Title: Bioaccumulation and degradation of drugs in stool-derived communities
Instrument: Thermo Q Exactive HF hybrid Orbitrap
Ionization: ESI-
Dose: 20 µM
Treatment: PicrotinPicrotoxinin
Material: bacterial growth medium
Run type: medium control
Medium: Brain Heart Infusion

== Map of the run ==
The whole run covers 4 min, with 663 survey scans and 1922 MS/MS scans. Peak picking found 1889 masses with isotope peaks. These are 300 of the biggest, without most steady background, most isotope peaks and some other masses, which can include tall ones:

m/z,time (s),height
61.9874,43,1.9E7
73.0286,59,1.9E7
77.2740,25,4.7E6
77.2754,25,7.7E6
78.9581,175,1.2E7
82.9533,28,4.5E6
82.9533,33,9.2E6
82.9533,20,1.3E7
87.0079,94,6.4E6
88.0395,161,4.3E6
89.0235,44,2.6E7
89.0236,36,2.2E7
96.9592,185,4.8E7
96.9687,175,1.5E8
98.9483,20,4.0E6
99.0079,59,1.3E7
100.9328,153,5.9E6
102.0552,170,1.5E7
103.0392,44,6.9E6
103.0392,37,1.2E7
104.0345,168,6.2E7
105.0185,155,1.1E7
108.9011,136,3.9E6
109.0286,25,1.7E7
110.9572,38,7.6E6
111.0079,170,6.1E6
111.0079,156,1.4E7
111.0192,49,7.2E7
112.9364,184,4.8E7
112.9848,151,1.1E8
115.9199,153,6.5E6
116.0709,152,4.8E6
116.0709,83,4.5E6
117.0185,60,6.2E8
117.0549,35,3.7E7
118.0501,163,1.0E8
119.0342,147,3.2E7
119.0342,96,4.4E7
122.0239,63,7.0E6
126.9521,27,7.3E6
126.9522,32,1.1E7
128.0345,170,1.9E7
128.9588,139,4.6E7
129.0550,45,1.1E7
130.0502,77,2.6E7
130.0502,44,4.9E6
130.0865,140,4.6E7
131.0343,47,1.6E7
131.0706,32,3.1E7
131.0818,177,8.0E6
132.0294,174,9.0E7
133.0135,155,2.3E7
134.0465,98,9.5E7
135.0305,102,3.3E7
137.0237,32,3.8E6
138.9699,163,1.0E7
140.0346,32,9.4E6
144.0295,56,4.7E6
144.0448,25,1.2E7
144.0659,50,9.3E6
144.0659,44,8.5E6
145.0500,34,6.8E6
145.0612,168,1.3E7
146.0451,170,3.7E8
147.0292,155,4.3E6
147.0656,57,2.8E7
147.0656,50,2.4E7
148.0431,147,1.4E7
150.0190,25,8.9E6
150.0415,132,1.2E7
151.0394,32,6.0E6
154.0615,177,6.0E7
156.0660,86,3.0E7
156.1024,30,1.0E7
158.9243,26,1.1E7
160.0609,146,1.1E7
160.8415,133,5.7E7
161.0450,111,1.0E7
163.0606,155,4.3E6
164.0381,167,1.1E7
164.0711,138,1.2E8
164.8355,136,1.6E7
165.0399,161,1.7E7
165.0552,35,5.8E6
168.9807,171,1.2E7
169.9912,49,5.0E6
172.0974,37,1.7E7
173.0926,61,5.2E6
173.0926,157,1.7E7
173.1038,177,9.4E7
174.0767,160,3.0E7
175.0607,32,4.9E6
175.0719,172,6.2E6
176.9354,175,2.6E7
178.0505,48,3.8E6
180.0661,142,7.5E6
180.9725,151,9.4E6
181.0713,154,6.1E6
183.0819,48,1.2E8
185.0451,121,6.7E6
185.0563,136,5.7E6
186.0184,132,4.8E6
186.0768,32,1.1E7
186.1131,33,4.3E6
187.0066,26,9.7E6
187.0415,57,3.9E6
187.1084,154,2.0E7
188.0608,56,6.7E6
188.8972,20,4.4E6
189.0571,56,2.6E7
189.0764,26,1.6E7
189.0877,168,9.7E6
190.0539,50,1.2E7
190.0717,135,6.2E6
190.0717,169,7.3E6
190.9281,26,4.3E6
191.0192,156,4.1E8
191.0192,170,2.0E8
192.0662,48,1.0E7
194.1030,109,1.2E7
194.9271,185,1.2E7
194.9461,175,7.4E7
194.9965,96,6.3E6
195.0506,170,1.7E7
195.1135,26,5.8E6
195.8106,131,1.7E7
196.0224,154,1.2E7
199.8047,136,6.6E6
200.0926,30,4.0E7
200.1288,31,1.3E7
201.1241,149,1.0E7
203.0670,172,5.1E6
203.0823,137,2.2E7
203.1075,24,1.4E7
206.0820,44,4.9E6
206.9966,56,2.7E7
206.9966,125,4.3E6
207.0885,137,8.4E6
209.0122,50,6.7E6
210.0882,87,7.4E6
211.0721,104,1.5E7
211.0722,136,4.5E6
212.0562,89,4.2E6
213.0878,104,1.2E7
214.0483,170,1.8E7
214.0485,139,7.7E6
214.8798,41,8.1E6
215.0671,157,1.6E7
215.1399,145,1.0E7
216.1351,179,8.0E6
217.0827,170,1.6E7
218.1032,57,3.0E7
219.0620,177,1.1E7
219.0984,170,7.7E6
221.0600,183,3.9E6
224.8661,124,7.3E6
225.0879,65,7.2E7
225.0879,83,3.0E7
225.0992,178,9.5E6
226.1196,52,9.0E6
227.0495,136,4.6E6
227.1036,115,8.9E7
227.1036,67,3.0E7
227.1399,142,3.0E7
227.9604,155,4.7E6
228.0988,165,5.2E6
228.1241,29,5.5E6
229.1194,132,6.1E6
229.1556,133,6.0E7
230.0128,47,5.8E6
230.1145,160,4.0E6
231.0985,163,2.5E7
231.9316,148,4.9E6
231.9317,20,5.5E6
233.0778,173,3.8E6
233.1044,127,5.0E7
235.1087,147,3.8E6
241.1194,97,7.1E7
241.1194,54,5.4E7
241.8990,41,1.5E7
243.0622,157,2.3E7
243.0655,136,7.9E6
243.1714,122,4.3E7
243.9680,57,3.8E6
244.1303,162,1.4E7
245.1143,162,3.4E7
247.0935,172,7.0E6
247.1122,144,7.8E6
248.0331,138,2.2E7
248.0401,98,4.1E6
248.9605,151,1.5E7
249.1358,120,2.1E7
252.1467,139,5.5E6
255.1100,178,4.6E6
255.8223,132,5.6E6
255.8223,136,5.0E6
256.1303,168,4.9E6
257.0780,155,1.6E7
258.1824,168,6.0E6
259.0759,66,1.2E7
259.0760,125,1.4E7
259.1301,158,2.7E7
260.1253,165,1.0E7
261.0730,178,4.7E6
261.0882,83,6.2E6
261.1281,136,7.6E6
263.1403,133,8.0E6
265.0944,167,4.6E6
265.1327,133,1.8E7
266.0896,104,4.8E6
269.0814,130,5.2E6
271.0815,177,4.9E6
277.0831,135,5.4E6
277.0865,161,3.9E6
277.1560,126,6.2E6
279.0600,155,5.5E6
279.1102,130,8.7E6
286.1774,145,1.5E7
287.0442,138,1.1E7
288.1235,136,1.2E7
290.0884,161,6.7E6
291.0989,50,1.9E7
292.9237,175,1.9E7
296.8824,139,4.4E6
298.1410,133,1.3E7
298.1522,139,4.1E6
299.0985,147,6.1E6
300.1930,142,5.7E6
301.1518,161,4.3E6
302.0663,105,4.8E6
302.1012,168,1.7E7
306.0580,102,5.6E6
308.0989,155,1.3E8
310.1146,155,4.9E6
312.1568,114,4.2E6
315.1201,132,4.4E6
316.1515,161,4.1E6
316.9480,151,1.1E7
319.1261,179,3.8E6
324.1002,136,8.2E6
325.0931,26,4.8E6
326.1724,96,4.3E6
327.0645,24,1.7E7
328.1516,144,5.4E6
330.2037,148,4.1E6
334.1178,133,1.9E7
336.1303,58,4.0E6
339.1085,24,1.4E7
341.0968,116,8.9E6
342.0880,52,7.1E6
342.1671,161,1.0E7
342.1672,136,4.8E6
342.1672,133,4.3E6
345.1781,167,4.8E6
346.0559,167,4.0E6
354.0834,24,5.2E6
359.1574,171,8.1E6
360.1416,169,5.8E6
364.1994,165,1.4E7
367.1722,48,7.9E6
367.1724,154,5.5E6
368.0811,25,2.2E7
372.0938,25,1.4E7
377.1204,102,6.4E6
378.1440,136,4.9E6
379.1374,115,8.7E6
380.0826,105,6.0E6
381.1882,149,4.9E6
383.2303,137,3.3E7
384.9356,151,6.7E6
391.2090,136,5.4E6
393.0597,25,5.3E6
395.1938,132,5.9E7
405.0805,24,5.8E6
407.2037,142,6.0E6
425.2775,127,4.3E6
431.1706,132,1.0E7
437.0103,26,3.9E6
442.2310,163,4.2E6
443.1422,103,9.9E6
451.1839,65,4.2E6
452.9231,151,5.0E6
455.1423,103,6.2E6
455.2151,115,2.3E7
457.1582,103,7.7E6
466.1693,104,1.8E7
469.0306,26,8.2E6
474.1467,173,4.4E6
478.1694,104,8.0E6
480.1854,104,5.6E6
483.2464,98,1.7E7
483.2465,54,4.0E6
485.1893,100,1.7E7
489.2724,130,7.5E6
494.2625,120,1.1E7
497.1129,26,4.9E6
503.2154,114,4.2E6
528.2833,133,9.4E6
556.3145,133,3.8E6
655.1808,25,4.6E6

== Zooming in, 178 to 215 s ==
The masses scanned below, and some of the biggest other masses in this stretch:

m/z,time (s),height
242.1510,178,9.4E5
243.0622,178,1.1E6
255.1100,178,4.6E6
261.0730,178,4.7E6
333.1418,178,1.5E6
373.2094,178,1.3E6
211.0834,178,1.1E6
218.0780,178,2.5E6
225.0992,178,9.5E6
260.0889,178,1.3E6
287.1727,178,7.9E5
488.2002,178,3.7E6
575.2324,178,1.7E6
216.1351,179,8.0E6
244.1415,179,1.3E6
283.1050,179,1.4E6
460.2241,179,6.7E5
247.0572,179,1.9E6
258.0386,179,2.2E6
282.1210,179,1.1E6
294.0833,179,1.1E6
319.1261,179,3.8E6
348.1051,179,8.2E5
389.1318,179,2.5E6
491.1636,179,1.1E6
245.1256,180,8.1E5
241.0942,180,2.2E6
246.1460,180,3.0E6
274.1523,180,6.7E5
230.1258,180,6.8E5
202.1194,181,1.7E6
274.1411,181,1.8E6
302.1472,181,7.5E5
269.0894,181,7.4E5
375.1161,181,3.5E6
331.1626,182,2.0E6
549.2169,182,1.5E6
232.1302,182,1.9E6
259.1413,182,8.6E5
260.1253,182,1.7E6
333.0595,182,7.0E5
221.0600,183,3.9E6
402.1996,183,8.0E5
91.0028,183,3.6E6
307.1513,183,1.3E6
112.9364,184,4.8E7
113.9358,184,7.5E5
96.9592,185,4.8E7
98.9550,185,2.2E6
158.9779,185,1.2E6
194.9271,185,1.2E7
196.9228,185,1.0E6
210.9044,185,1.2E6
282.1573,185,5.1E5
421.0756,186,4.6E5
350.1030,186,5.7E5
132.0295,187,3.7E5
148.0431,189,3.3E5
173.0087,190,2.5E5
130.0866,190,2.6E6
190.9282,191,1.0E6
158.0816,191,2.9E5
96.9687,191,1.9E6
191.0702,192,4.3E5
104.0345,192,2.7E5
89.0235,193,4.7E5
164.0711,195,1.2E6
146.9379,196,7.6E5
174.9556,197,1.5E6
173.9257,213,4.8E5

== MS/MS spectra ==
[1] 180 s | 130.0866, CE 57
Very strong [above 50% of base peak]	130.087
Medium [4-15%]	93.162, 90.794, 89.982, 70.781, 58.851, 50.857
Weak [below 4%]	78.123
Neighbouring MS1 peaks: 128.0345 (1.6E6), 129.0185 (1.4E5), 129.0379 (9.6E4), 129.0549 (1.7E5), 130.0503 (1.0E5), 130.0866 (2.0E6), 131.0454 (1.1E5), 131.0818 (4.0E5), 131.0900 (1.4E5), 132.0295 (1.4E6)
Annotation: Ion formula probably C6H12NO2-. This scan alone may not settle the call.

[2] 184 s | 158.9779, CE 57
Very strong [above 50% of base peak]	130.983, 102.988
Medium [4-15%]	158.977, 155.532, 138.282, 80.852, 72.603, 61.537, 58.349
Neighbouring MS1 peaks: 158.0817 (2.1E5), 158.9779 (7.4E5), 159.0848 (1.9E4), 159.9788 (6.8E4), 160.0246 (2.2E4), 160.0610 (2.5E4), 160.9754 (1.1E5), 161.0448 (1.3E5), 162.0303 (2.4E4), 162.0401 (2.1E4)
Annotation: Probably not a sample metabolite as such: magnesium adduct ion, MgC3H3O6-. This scan alone may not settle the call. Estimated probability 0.84.

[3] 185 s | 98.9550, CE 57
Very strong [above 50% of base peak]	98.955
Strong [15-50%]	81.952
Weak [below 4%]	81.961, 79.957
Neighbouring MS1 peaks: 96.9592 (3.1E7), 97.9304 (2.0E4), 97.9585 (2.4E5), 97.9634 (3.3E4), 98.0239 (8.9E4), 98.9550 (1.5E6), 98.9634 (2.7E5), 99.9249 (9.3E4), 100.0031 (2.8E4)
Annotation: Likely inorganic or metal-containing ion. This scan alone may not settle the call. Estimated probability 0.78.

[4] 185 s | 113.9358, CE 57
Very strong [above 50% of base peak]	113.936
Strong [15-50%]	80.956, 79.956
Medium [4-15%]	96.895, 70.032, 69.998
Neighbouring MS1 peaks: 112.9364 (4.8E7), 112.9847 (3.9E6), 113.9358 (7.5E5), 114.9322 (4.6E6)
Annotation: Likely inorganic or metal-containing ion. Estimated probability 0.65.

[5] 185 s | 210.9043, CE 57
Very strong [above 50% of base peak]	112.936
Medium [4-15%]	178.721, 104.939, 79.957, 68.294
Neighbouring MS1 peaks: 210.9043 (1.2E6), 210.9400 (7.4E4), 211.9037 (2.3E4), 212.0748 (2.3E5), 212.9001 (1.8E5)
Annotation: Likely inorganic or metal-containing ion. Estimated probability 0.80.

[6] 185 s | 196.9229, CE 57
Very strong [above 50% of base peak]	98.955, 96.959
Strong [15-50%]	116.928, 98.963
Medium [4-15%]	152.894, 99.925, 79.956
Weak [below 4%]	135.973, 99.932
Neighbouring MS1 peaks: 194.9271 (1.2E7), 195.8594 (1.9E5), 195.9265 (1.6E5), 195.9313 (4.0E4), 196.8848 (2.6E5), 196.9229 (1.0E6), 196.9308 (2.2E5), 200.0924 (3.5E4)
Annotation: Likely inorganic or metal-containing ion. Estimated probability 0.80.

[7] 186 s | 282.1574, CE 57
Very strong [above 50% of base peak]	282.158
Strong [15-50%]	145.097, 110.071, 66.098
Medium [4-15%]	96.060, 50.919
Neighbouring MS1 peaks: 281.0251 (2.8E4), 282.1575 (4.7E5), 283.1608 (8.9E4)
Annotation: Ion C12H20N5O3-, likely [M-H]- of C12H21N5O3; structure open. This scan alone may not settle the call. Estimated probability 0.92.
Ranked candidates for C12H21N5O3 [M-H]-:
Histidinyl-Lysine, NCCCCC(NC(=O)C(N)Cc1c[nH]cn1)C(=O)O (16%)
lysylhistidine, NCCCCC(N)C(=O)NC(Cc1cnc[nH]1)C(=O)O (3%)
none of these (81%)
Peak formulas, by exact mass:
m/z 110.071 C5H8N3- (C7H12N2O3 lost)
m/z 145.097 C6H13N2O2- (C6H7N3O lost)
m/z 282.158 C12H20N5O3- precursor

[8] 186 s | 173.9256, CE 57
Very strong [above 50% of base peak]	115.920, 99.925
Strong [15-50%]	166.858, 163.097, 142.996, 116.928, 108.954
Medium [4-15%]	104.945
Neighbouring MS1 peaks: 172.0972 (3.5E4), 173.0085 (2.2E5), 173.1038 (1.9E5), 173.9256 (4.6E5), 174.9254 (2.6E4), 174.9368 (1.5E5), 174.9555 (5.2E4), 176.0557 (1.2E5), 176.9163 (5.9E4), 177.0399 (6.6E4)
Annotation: Likely metal adduct ion. Estimated probability 0.86.

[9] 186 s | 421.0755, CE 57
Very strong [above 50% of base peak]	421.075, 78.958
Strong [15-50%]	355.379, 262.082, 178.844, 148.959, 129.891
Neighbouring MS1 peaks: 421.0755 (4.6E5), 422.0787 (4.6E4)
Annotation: Ion formula C12H22O14P-; adduct and structure open. This scan alone may not settle the call.

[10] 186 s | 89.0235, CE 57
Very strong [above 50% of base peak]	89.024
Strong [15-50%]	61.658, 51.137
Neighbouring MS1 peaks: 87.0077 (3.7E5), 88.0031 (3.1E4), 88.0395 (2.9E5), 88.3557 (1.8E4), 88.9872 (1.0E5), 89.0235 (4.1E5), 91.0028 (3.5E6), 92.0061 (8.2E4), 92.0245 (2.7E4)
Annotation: Ion formula probably C3H5O3-. May be an in-source fragment.

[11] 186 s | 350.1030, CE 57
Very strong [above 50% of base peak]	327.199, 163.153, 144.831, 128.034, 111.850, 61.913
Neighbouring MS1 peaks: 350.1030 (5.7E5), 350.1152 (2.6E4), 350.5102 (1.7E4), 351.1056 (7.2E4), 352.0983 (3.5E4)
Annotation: Ion formula probably C20H16NO5-. This scan alone may not settle the call. Some main peaks are unassigned, so the spectrum may be mixed.

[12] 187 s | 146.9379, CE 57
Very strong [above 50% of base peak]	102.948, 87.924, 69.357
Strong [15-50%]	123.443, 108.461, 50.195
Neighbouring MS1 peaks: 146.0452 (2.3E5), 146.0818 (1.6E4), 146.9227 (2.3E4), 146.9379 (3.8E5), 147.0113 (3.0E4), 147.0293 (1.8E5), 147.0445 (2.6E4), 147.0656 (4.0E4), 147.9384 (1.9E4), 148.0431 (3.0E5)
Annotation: Probably not a sample metabolite as such: iron adduct ion, FeC2H3O4-. Estimated probability 0.96.

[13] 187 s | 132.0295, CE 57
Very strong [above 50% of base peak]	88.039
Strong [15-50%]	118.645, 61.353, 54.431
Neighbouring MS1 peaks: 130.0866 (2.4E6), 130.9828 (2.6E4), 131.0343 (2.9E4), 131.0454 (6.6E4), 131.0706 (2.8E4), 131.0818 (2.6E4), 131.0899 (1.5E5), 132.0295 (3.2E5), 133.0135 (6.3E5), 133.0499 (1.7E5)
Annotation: Ion formula C4H6NO4-; adduct and structure open. This scan alone may not settle the call. Some main peaks are unassigned, so the spectrum may be mixed.

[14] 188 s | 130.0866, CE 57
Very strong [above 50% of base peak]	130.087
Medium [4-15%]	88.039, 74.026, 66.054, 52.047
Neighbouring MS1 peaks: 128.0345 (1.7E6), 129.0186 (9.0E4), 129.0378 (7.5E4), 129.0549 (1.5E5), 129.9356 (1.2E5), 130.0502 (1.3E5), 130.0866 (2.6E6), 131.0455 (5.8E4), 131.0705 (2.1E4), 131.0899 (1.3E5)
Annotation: Ion formula probably C6H12NO2-.

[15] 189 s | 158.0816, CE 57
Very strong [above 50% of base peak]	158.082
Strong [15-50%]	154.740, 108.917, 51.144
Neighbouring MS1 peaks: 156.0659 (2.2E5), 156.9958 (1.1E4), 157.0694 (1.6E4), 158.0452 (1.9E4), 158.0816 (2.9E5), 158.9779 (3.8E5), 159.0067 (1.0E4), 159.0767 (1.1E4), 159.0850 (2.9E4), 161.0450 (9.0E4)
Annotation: Ion formula probably C7H12NO3-. This scan alone may not settle the call. Some main peaks are unassigned, so the spectrum may be mixed.

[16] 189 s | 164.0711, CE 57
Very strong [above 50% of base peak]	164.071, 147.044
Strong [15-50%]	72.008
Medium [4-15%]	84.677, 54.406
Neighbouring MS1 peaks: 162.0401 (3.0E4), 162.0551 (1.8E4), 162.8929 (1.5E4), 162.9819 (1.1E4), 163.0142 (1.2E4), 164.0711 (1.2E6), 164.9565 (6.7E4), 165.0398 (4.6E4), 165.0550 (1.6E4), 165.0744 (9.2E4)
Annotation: C9H11NO2, seen as [M-H]-; assigned to Phenylalanine, NC(Cc1ccccc1)C(=O)O. Estimated probability 0.97.
Ranked candidates for C9H11NO2 [M-H]-:
Phenylalanine, NC(Cc1ccccc1)C(=O)O (97%)
none of these (3%)
Peak formulas, by exact mass:
m/z 72.008 C2H2NO2- (C7H8 lost)
m/z 147.044 C9H7O2- (NH3 lost)
m/z 164.071 C9H10NO2- precursor

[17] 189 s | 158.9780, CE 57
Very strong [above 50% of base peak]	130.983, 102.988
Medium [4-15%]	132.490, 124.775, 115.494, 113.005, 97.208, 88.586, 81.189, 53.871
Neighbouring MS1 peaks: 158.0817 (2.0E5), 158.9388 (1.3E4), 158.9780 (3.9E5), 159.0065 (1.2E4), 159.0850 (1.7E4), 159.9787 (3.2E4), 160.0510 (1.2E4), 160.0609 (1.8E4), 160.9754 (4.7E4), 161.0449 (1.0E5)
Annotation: Probably not a sample metabolite as such: magnesium adduct ion, MgC3H3O6-. This scan alone may not settle the call. Estimated probability 0.84.

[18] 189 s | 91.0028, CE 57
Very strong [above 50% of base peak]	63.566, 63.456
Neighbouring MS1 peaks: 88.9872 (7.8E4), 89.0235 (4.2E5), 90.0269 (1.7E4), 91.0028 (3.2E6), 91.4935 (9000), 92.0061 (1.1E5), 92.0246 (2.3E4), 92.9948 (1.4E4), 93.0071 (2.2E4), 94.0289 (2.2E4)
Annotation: Ion formula probably C2H3O4-. May be an in-source fragment. Some main peaks are unassigned, so the spectrum may be mixed.

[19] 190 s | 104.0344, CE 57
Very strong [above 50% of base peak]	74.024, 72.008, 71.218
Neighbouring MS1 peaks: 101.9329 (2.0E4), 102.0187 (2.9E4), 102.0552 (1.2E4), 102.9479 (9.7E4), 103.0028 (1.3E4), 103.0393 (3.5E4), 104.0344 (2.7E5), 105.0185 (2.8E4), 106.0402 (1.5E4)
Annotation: Likely SERINE, NC(CO)C(=O)O (C3H7NO3, [M-H]-). Estimated probability 0.86. Likely class: Carboxylic acids and derivatives. This scan alone may not settle the call.
Ranked candidates for C3H7NO3 [M-H]-:
SERINE, NC(CO)C(=O)O (86%)
none of these (14%)
Peak formulas, by exact mass:
m/z 72.008 C2H2NO2- (CH4O lost)
m/z 74.024 C2H4NO2- glycinate

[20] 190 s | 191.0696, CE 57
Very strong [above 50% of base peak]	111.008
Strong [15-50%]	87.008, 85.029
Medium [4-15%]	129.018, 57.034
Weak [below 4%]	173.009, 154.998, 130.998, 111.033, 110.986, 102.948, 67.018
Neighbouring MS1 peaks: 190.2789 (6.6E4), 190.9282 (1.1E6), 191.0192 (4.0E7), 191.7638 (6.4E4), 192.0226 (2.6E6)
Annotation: Tentative formulas, best first: C11H11O3-, score 0.65. Top candidate: [M-H]- of C11H12O3. Assuming C11H11O3-: fragments: 111.008 C5H3O3-, 87.008 C3H3O3-, 85.029 C4H5O2-, 57.034 C3H5O-. The spectrum may be mixed.

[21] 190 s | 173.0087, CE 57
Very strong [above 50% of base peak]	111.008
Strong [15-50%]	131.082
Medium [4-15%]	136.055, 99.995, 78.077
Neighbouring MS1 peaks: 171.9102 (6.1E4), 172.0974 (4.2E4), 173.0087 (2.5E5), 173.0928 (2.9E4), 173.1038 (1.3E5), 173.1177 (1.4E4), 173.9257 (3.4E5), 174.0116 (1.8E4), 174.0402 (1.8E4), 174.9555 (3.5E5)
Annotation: Ion C6H5O6-, likely [M-H]- of C6H6O6; structure open. Estimated probability 0.74.
Ranked candidates:
3,4,5-trihydroxy-2H-pyran-2-carboxylic acid, O=C(O)C1OC=C(O)C(O)=C1O as [M-H]- (26%)
Citric acid, O=C(O)CC(O)(CC(=O)O)C(=O)O as [M-H-H2O]- (9%)
none of these (65%)
Peak formulas, by exact mass:
m/z 111.008 C5H3O3- (CH2O3 lost)

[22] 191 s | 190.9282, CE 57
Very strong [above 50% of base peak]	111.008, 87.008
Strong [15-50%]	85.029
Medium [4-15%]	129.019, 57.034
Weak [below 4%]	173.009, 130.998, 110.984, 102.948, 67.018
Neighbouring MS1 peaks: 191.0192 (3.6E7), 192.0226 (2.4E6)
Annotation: Likely inorganic or metal-containing ion. This scan alone may not settle the call. Estimated probability 0.76. The spectrum may be mixed.

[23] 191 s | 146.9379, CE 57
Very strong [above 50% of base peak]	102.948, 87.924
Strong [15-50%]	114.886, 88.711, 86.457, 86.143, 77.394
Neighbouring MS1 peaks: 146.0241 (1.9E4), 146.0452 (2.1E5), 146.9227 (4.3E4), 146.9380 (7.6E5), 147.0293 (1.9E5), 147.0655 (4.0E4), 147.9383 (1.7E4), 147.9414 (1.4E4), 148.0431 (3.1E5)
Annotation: Probably not a sample metabolite as such: iron adduct ion, FeC2H3O4-. This scan alone may not settle the call. Estimated probability 0.94.

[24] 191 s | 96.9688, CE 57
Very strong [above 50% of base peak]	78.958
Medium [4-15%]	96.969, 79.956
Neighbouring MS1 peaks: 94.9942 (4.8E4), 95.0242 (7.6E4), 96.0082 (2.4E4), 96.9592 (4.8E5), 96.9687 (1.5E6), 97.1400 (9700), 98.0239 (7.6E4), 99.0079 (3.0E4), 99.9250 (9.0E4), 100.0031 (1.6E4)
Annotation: Ion formula probably CH2ClO3-. This scan alone may not settle the call. Estimated probability 0.79.
Peak formulas, by exact mass:
m/z 78.958 CClO2- (H2O lost)
m/z 96.969 CH2ClO3- precursor

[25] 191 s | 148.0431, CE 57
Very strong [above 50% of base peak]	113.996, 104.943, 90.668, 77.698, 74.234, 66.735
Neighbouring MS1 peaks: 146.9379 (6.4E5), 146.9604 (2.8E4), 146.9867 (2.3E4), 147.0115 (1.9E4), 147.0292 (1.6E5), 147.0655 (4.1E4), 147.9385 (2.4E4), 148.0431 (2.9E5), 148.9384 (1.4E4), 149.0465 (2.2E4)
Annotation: Ion formula probably C5H8NO4-. The selected precursor is its M+2 isotope peak.

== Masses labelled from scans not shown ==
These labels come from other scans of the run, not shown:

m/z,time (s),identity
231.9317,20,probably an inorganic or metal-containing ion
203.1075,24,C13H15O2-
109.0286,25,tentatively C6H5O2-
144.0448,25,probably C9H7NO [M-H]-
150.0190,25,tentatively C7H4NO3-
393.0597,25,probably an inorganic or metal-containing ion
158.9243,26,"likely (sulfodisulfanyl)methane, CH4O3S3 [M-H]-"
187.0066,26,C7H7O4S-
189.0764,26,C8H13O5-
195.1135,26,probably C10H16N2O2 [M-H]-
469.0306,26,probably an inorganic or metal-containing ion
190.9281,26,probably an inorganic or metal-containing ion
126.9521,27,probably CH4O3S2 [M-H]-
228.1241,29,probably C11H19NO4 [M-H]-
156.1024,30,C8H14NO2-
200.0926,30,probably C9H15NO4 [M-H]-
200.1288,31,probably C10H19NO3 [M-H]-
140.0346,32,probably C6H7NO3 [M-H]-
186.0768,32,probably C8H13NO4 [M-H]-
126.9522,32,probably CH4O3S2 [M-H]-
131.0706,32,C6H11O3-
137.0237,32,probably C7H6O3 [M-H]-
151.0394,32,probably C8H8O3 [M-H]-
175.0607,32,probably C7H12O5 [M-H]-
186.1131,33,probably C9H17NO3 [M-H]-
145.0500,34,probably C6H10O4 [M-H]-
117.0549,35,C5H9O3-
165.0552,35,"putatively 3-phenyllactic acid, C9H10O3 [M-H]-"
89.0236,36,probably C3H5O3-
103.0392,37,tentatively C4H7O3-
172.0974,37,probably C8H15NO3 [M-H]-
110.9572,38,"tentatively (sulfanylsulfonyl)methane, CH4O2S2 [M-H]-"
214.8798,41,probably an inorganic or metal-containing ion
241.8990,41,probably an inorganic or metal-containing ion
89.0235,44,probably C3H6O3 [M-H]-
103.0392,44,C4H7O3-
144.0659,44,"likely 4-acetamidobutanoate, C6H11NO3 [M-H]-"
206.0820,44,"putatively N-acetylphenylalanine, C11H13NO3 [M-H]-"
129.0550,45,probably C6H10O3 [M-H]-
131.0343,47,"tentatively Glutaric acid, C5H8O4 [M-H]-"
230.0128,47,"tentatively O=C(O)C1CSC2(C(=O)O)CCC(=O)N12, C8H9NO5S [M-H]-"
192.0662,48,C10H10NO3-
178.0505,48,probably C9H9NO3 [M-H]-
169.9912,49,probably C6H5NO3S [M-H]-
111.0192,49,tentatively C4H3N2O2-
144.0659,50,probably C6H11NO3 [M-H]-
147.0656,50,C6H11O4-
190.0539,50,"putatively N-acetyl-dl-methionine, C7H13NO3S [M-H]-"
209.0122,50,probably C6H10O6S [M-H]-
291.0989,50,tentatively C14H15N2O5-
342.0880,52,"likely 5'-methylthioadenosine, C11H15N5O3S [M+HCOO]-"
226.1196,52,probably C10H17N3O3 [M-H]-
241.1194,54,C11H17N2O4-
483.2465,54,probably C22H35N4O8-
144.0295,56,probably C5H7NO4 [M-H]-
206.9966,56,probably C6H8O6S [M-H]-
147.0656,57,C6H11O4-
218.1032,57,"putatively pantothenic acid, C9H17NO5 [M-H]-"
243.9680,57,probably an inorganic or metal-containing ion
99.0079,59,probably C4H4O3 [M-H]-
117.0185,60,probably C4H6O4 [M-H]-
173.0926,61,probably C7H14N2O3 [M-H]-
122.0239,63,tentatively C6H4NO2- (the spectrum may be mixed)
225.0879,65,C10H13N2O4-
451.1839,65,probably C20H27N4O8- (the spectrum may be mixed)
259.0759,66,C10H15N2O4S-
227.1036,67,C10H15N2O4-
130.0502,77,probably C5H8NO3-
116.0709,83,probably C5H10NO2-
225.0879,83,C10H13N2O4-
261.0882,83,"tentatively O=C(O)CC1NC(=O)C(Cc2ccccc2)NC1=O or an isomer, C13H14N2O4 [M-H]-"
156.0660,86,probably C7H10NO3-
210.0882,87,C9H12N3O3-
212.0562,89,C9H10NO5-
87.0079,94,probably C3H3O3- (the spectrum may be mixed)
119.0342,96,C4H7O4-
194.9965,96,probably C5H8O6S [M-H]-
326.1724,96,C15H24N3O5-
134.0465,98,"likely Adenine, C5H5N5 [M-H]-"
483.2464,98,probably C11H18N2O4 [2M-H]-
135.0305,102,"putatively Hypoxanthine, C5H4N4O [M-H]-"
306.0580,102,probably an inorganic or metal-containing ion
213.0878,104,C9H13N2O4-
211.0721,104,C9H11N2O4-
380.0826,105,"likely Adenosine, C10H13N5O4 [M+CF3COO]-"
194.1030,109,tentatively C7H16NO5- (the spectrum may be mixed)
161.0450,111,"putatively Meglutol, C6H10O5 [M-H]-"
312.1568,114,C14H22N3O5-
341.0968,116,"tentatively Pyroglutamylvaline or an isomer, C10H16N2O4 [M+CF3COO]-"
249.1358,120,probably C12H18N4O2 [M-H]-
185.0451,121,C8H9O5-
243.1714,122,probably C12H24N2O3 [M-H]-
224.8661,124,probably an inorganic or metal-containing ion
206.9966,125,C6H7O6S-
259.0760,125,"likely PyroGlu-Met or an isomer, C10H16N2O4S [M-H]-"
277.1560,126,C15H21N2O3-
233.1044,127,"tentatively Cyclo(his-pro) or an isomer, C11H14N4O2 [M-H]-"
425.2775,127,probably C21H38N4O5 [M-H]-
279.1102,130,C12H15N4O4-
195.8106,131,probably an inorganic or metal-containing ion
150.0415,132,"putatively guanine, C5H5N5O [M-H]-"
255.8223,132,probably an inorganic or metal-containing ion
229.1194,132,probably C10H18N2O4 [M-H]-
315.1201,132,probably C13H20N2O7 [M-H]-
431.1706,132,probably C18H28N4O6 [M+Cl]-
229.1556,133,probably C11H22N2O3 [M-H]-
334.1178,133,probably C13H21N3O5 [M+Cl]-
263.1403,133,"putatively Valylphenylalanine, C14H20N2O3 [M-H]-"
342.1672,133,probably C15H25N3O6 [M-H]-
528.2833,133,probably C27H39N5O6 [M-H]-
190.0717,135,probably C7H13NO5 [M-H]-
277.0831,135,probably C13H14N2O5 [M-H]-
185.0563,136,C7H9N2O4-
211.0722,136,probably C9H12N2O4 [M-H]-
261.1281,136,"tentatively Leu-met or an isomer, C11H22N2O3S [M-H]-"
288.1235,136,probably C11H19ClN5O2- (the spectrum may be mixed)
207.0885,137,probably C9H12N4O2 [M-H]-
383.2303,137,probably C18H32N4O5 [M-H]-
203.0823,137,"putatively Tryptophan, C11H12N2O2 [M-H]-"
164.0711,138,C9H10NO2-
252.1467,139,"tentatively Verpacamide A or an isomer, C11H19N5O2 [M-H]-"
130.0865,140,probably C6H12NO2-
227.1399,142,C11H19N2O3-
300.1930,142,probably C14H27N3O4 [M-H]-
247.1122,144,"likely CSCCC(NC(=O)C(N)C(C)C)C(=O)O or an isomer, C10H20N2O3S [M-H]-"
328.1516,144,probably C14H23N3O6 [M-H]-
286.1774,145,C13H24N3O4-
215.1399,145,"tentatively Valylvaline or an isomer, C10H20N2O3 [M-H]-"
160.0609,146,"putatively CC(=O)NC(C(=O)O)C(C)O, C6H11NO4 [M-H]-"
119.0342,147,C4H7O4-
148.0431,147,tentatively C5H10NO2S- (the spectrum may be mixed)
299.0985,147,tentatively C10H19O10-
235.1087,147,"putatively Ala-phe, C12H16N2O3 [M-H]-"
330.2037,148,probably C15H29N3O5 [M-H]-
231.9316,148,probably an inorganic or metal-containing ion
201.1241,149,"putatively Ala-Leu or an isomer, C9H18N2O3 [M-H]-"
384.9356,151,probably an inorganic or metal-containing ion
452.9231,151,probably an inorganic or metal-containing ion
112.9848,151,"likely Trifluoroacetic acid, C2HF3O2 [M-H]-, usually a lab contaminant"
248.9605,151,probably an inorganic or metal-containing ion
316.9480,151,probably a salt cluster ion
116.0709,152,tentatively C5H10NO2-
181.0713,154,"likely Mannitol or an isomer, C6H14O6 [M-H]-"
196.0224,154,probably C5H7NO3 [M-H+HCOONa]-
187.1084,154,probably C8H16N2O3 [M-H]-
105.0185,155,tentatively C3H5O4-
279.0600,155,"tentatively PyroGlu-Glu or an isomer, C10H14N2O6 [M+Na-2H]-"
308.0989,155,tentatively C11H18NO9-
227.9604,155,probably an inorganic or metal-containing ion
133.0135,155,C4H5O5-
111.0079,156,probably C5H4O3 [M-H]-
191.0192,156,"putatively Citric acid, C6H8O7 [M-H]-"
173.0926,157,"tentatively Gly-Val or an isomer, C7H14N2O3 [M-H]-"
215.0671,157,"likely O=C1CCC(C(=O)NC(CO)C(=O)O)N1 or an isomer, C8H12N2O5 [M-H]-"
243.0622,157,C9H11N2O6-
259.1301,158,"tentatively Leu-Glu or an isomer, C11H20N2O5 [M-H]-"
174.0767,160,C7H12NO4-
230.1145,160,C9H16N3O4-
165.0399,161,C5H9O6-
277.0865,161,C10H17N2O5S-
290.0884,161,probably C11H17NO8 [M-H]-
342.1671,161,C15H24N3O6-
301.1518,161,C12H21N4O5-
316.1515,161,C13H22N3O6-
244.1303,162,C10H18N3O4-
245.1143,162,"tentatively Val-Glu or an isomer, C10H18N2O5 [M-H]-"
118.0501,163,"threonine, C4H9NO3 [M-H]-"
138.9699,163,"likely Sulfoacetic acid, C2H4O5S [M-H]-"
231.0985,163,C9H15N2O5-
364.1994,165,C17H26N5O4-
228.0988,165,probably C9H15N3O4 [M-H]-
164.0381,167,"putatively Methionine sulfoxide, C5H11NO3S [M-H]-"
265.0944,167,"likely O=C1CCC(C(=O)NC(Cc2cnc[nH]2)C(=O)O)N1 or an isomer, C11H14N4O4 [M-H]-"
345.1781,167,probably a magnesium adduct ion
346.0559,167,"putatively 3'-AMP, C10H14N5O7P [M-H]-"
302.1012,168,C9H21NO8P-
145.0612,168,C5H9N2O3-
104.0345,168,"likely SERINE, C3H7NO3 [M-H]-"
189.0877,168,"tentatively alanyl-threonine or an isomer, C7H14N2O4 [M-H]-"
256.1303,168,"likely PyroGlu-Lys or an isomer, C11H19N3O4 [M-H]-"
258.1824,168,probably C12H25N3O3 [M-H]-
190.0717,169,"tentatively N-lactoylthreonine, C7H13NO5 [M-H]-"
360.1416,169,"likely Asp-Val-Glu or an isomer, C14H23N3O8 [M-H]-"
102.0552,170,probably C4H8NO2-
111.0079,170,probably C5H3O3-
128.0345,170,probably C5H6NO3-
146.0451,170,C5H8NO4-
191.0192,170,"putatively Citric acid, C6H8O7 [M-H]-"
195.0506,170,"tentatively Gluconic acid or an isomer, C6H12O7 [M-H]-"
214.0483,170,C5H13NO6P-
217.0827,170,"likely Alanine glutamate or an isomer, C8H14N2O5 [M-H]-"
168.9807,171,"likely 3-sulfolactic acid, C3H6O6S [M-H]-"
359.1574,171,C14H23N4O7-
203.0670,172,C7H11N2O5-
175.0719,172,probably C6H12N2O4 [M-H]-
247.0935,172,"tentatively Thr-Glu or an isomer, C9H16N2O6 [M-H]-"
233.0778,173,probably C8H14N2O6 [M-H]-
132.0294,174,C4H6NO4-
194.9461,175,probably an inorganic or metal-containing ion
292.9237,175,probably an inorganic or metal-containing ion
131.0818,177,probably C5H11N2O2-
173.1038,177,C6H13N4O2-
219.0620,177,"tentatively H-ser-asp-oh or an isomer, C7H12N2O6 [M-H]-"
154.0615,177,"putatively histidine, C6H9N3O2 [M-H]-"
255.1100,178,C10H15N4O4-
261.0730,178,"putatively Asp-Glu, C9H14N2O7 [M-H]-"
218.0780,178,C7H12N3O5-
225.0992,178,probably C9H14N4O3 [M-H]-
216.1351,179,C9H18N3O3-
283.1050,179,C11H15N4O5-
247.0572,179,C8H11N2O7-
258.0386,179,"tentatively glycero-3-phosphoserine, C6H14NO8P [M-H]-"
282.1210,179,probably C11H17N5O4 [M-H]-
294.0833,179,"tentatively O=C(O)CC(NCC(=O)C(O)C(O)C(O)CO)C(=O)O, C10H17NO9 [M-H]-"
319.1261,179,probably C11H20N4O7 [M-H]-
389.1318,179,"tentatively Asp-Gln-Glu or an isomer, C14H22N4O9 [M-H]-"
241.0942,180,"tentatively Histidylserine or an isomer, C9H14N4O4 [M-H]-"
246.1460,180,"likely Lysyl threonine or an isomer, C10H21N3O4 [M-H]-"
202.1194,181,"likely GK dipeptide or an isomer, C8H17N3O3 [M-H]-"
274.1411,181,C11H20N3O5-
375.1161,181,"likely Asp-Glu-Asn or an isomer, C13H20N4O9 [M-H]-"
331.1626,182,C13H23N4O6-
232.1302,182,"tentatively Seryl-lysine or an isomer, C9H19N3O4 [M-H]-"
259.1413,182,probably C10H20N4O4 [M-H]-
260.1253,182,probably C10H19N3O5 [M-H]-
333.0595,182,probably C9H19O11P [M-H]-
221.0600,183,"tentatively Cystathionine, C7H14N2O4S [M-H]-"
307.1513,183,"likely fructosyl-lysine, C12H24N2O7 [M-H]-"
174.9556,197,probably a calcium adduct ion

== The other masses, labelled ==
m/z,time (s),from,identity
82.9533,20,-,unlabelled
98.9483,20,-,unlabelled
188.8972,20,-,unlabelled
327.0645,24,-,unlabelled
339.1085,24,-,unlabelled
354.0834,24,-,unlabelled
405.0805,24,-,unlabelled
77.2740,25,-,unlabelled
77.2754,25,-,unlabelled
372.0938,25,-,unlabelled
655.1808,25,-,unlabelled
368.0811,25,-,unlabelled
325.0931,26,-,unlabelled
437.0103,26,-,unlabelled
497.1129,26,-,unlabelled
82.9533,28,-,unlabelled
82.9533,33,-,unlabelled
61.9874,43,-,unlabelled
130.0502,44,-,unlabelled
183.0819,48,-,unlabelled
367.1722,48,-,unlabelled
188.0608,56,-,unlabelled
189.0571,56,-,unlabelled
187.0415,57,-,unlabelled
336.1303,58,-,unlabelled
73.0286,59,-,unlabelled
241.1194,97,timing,probably [M-H]- of the molecule that gives 483.2464 (C11H18N2O4)
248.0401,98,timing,probably [M+CF3COO]- of the molecule that gives 134.0465 (likely Adenine)
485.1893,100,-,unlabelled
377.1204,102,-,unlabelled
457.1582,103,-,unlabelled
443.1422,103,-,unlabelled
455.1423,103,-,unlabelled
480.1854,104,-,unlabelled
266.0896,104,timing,probably [M-H]- of the molecule that gives 380.0826 (likely Adenosine)
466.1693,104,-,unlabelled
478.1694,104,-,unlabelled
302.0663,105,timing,probably [M+Cl]- of the molecule that gives 380.0826 (likely Adenosine)
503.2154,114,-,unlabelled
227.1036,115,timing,probably [M-H]- of the molecule that gives 341.0968 (tentatively Pyroglutamylvaline or an isomer)
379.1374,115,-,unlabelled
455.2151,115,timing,probably [2M-H]- of the molecule that gives 341.0968 (tentatively Pyroglutamylvaline or an isomer)
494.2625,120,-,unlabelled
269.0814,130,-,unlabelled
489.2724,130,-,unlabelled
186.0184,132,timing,probably [M+Cl]- of the molecule that gives 150.0415 (putatively guanine)
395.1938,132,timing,probably [M-H]- of the molecule that gives 431.1706 (C18H28N4O6)
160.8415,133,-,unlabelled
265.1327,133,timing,probably [M+Cl]- of the molecule that gives 229.1556 (C11H22N2O3)
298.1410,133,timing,probably [M-H]- of the molecule that gives 334.1178 (C13H21N3O5)
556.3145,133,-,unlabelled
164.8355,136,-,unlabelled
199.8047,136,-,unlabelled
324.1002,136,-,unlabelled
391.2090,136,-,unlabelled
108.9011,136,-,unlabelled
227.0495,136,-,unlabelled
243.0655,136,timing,probably [M+Cl]- of the molecule that gives 207.0885 (C9H12N4O2)
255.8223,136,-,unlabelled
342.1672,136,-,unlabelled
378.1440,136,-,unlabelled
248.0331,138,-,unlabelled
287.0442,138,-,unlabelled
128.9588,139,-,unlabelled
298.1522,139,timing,probably [M+HCOO]- of the molecule that gives 252.1467 (tentatively Verpacamide A or an isomer)
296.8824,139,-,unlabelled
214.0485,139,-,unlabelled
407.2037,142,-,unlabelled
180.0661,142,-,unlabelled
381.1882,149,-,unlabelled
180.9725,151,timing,"probably [M-H+HCOONa]- of the molecule that gives 112.9848 (likely Trifluoroacetic acid), usually a lab contaminant"
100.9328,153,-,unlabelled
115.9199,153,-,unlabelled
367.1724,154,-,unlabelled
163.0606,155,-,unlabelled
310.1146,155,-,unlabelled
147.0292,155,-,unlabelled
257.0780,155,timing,probably [M-H]- of the molecule that gives 279.0600 (tentatively PyroGlu-Glu or an isomer)
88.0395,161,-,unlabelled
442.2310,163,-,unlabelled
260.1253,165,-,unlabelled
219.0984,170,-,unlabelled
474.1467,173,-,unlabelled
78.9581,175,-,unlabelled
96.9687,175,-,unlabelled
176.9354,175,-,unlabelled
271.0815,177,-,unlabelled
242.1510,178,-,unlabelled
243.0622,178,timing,probably [M-H-H2O]- of the molecule that gives 261.0730 (putatively Asp-Glu)
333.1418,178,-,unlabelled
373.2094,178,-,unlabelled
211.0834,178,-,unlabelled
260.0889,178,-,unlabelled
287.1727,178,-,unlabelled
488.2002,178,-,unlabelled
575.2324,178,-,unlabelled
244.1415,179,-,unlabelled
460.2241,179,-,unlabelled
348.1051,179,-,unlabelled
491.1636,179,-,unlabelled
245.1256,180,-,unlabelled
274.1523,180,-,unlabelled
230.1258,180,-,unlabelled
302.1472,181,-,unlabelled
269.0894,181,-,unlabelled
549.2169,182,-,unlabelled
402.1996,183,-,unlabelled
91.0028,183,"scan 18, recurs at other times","tentatively C2H3O4- (the spectrum may be mixed) (perhaps background, or a peak's tail)"
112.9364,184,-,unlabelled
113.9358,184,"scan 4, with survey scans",probably an isotope peak of 112.9364
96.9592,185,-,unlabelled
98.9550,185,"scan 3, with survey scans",probably an isotope peak of 96.9592
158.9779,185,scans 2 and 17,probably a magnesium adduct ion
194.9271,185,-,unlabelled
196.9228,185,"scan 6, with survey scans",probably an isotope peak of 194.9271
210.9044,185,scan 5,probably an inorganic or metal-containing ion
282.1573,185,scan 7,probably C12H21N5O3 [M-H]-
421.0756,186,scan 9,probably C12H22O14P-
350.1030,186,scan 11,tentatively C20H16NO5- (the spectrum may be mixed)
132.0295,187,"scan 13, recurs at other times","probably C4H6NO4- (the spectrum may be mixed) (perhaps background, or a peak's tail)"
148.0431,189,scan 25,perhaps an isotope peak of C5H8NO4-
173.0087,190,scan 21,probably C6H6O6 [M-H]-
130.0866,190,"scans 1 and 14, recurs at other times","tentatively C6H12NO2- (perhaps background, or a peak's tail)"
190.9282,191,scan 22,probably an inorganic or metal-containing ion
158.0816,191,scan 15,tentatively C7H12NO3- (the spectrum may be mixed)
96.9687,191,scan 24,tentatively CH2ClO3-
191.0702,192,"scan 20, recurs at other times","unlabelled (perhaps background, or a peak's tail)"
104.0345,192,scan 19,"likely SERINE, C3H7NO3 [M-H]-"
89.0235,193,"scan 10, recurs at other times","tentatively C3H5O3- (perhaps background, or a peak's tail)"
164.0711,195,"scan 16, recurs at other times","Phenylalanine, C9H11NO2 [M-H]- (perhaps background, or a peak's tail)"
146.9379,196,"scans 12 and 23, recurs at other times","probably an iron adduct ion (perhaps background, or a peak's tail)"
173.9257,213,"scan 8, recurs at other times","probably a metal adduct ion (perhaps background, or a peak's tail)"

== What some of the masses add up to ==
- At 98 s, 2 masses probably come from one molecule, likely Adenine (C5H5N5): 134.0465 [M-H]- and 248.0401 [M+CF3COO]-.
- At 98 s, 2 masses probably come from one molecule, C11H18N2O4: 483.2464 [2M-H]- and 241.1194 [M-H]-.
- At 105 s, 3 masses probably come from one molecule, likely Adenosine (C10H13N5O4): 380.0826 [M+CF3COO]-, 266.0896 [M-H]- and 302.0663 [M+Cl]-.
- At 116 s, 3 masses probably come from one molecule, tentatively Pyroglutamylvaline or an isomer (C10H16N2O4): 341.0968 [M+CF3COO]-, 227.1036 [M-H]- and 455.2151 [2M-H]-.
- At 132 s, 2 masses probably come from one molecule, putatively guanine (C5H5N5O): 150.0415 [M-H]- and 186.0184 [M+Cl]-.
- At 132 s, 2 masses probably come from one molecule, C18H28N4O6: 431.1706 [M+Cl]- and 395.1938 [M-H]-.
- At 133 s, 2 masses probably come from one molecule, C11H22N2O3: 229.1556 [M-H]- and 265.1327 [M+Cl]-.
- At 133 s, 2 masses probably come from one molecule, C13H21N3O5: 334.1178 [M+Cl]- and 298.1410 [M-H]-.
- At 137 s, 2 masses probably come from one molecule, C9H12N4O2: 207.0885 [M-H]- and 243.0655 [M+Cl]-.
- At 139 s, 2 masses probably come from one molecule, tentatively Verpacamide A or an isomer (C11H19N5O2): 252.1467 [M-H]- and 298.1522 [M+HCOO]-.
- At 151 s, 2 masses probably come from one molecule, likely Trifluoroacetic acid (C2HF3O2), usually a lab contaminant: 112.9848 [M-H]- and 180.9725 [M-H+HCOONa]-.
- At 155 s, 2 masses probably come from one molecule, tentatively PyroGlu-Glu or an isomer (C10H14N2O6): 279.0600 [M+Na-2H]- and 257.0780 [M-H]-.
- At 178 s, 2 masses probably come from one molecule, putatively Asp-Glu (C9H14N2O7): 261.0730 [M-H]- and 243.0622 [M-H-H2O]-.